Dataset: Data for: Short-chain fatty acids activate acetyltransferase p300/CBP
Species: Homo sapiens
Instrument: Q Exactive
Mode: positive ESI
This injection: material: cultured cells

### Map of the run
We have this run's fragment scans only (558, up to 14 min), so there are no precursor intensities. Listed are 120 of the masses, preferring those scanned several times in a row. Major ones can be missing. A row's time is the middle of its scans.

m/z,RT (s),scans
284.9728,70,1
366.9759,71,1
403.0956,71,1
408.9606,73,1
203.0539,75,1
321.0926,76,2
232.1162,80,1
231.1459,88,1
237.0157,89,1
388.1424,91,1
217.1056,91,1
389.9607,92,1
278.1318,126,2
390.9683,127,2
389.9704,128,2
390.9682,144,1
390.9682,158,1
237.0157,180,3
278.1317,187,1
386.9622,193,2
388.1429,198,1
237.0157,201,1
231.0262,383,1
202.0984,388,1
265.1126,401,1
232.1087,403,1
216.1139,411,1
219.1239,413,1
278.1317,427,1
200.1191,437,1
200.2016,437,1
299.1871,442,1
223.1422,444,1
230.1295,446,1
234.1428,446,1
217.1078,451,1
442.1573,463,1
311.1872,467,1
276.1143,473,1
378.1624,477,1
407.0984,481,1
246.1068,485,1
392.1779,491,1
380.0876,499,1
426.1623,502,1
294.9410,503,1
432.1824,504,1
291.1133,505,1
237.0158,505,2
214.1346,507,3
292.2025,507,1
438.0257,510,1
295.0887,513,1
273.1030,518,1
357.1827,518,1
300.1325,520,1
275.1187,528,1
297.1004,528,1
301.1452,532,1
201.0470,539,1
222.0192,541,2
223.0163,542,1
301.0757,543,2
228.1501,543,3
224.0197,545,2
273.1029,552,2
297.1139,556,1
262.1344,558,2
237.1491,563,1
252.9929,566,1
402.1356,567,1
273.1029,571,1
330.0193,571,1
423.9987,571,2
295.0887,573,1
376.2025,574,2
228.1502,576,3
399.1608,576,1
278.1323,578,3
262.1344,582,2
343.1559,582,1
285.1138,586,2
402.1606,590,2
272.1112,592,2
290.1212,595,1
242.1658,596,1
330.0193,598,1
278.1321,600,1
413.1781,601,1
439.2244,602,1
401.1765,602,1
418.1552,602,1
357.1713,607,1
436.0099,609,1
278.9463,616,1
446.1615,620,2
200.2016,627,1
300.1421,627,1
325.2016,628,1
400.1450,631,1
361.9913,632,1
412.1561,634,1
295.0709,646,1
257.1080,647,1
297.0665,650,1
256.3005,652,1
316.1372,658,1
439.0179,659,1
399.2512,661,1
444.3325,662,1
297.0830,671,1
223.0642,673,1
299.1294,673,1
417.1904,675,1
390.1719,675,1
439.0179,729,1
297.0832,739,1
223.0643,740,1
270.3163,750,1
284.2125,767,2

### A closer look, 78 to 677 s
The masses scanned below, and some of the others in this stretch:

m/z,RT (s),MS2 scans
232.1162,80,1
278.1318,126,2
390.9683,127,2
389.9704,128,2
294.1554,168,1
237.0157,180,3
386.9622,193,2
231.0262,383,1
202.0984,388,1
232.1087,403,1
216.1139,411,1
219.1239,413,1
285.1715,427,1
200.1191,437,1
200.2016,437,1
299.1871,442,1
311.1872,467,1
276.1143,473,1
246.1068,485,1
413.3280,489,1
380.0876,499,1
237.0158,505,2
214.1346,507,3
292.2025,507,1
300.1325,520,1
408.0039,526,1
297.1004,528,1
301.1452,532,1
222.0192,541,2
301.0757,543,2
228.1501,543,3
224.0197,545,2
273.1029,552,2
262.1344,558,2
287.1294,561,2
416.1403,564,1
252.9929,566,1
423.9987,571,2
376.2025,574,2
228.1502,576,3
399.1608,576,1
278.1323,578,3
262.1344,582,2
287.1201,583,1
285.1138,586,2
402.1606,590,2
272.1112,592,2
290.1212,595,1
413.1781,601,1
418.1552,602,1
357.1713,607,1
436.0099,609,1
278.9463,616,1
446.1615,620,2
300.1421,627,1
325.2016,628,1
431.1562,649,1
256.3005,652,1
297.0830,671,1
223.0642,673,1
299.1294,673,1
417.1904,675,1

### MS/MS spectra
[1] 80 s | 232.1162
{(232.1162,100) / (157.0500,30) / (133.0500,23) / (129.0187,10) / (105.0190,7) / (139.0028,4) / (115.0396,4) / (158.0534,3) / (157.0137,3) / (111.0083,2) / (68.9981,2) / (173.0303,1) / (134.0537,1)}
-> Unassigned.

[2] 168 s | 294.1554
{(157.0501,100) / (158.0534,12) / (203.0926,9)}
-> Likely Triethyl citrate, CCOC(=O)CC(O)(CC(=O)OCC)C(=O)OCC (C12H20O7, [M+NH4]+). Confidence 0.87. Likely class: Carboxylic acids and derivatives.
Possible structures for C12H20O7 [M+NH4]+ (probability):
- Triethyl citrate, CCOC(=O)CC(O)(CC(=O)OCC)C(=O)OCC, p=87%
- something else, p=13%
Peaks:
- 157.0501 C7H9O4+
- 203.0926 C9H15O5+ (loss of C3H9NO2)

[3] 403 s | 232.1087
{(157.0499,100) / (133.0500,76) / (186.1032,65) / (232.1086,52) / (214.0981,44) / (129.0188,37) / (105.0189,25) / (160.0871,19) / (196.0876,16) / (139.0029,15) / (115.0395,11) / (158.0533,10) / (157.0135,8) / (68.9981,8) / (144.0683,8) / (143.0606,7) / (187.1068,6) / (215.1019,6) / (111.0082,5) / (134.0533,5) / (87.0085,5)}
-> Likely formula C12H13N3O2 ([M+H]+, ion C12H14N3O2+). Some main peaks are unassigned, so the spectrum may be mixed.

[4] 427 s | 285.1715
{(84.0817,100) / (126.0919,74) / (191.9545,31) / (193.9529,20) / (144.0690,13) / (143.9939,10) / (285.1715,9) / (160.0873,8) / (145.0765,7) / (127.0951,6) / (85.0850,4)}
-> Likely formula C16H20N4O ([M+H]+, ion C16H21N4O+). Confidence 0.78.
Peaks:
- 84.0817 C5H10N+
- 126.0919 C7H12NO+
- 144.0690 C9H8N2+•
- 145.0765 C9H9N2+
- 160.0873 C9H10N3+
- 285.1715 C16H21N4O+ (precursor)

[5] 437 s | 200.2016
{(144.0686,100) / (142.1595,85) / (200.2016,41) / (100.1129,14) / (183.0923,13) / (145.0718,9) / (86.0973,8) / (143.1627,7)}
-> Best ion formula, uncertain: C12H26NO+. The call may need more than this one scan.

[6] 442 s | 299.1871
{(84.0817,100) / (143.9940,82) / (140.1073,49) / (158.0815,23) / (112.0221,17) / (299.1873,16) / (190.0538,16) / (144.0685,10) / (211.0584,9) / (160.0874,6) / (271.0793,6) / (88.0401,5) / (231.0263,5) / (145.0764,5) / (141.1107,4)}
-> By mass alone: 160.0874 C9H10N3+, 145.0764 C9H9N2+, 140.1073 C8H14NO+, 88.0401 C3H6NO2+.

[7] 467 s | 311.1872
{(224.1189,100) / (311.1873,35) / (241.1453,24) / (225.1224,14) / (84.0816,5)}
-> Formula candidates: C18H23N4O+ 0.56. If right, neutral C18H22N4O, [M+H]+. Assuming C18H23N4O+: peaks explained: 241.1453 C14H17N4+, 224.1189 C14H14N3+, 84.0816 C5H10N+.

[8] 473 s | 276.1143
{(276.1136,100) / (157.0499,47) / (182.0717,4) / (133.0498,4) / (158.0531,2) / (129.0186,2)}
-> Unassigned.

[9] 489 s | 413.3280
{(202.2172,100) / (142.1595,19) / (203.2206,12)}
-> By mass alone: 142.1595 C9H20N+. Formula candidates: C25H41N4O+ 0.12.

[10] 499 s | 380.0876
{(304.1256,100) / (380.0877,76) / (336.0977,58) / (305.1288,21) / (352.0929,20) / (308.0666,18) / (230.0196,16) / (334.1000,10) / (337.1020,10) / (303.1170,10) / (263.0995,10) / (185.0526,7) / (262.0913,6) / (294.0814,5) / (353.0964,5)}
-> Neutral losses: CO to 352.0929, CO2 to 336.0977. Formula candidates: C20H15FN3O2S+ 0.08.

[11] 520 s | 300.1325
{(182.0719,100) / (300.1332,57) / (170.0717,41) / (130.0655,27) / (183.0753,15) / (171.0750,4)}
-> By mass alone: 130.0655 C9H8N+. Commonly read as 130.0655 (indole methylene), though other structures fit.

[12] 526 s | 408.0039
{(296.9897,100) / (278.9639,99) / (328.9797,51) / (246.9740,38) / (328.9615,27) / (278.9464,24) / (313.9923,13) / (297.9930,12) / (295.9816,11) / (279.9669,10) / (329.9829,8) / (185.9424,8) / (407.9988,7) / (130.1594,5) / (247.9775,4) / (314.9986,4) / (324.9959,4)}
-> Likely inorganic or metal-containing ion. Confidence 0.80.

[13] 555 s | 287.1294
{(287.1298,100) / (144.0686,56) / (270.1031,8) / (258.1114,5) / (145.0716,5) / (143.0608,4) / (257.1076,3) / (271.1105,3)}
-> Best ion formula, uncertain: C18H15N4+. Confidence 0.64.
Peaks:
- 143.0608 C9H7N2+
- 144.0686 C9H8N2+•
- 270.1031 C18H12N3+ (loss of NH3)
- 287.1298 C18H15N4+ (precursor)

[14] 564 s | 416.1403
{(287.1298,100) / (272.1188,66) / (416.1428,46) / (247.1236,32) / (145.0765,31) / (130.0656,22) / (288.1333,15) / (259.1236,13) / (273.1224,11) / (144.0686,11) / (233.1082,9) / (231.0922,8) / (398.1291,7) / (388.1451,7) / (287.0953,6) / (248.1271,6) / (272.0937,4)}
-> Formula candidates: C17H16F2N9O2+ 0.88. If right, neutral C17H15F2N9O2, [M+H]+. Assuming C17H16F2N9O2+: assigned ions: 398.1291 C17H14F2N9O+, 388.1451 C16H16F2N9O+, 287.0953 C14H12FN4O2+, 145.0765 C9H9N2+, 130.0656 C9H8N+.

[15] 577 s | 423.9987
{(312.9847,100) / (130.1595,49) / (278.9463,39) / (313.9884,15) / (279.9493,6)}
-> Likely inorganic or metal-containing ion. Confidence 0.80.

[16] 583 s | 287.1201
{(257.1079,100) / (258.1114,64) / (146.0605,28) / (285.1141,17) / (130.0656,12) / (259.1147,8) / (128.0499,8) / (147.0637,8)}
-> By mass alone: 130.0656 C9H8N+, 128.0499 C9H6N+.

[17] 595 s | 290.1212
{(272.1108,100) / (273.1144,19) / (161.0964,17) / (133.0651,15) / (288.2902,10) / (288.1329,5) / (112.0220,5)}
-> Best ion formula, uncertain: C16H20NO2S+. Another ion of the same compound would help confirm this. Confidence 0.53.
Peaks:
- 112.0220 C5H6NS+
- 133.0651 C9H9O+
- 161.0964 C11H13O+
- 272.1108 C16H18NOS+ (loss of H2O)

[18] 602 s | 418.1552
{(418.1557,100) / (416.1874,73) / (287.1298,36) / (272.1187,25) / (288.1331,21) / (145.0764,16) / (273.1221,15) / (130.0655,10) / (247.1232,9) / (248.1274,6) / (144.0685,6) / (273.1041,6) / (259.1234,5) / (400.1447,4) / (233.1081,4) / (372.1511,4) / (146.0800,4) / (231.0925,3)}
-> By mass alone: 145.0764 C9H9N2+, 130.0655 C9H8N+.

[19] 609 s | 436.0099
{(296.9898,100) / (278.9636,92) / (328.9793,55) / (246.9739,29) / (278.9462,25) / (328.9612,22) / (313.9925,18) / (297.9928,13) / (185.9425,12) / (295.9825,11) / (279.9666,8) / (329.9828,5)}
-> Likely inorganic or metal-containing ion. Confidence 0.80.

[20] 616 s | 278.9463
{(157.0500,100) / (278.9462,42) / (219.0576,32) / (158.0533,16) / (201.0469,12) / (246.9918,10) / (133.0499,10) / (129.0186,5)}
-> No annotation.

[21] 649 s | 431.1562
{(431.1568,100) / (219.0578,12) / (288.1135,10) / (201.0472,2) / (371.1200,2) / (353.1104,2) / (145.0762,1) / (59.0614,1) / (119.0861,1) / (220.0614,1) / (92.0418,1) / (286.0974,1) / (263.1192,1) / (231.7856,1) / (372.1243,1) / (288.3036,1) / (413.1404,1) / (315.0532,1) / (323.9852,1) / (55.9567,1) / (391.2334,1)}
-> Neutral losses: C6H6 to 353.1104. By mass alone: 145.0762 C9H9N2+, 119.0861 C9H11+.

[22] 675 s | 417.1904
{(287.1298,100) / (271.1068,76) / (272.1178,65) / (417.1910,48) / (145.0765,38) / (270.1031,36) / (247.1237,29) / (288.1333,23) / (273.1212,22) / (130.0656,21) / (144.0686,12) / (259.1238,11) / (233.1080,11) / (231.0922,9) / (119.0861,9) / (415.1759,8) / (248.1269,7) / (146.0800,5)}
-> By mass alone: 145.0765 C9H9N2+, 130.0656 C9H8N+, 119.0861 C9H11+. Commonly read as 130.0656 (indole methylene), though other structures fit.

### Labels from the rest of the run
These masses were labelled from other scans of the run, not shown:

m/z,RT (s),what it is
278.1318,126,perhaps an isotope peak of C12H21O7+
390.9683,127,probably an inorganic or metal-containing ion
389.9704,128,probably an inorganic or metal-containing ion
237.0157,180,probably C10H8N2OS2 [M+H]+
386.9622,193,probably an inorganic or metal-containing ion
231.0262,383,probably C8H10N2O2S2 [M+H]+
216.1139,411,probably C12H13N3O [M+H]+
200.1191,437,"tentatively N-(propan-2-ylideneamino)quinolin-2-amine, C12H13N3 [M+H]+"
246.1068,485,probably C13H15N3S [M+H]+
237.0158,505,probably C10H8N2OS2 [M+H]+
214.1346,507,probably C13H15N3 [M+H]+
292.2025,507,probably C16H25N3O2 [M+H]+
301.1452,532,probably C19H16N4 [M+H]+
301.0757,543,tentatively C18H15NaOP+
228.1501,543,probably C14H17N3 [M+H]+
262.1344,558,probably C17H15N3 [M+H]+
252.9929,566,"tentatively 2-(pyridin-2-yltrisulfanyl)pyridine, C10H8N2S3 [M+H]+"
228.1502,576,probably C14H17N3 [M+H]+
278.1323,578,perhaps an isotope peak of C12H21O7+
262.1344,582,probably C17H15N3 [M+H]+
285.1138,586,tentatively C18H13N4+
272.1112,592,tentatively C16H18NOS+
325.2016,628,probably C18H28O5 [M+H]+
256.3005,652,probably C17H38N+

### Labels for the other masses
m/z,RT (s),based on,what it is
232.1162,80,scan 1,unassigned
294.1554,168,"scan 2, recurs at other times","likely Triethyl citrate, C12H20O7 [M+NH4]+, usually a lab contaminant (perhaps background, or a peak's tail)"
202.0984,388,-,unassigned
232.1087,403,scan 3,probably C12H13N3O2 [M+H]+ (the spectrum may be mixed)
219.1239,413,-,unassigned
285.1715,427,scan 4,probably C16H20N4O [M+H]+
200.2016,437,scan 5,tentatively C12H26NO+
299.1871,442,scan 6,unassigned
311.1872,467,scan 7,unassigned
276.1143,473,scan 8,unassigned
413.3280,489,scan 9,unassigned
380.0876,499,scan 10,unassigned
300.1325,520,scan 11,unassigned
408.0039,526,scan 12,probably an inorganic or metal-containing ion
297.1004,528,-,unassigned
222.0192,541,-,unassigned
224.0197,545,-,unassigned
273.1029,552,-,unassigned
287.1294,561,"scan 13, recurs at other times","tentatively C18H15N4+ (perhaps background, or a peak's tail)"
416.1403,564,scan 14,unassigned
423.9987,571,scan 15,probably an inorganic or metal-containing ion
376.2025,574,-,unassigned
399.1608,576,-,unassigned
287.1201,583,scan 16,unassigned
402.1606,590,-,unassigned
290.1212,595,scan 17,tentatively C16H20NO2S+
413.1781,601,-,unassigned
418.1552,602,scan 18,unassigned
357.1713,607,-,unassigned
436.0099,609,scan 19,probably an inorganic or metal-containing ion
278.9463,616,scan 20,unassigned
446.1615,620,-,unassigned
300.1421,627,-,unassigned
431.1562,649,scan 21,unassigned
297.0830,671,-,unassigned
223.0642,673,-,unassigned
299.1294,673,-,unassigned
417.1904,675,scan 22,unassigned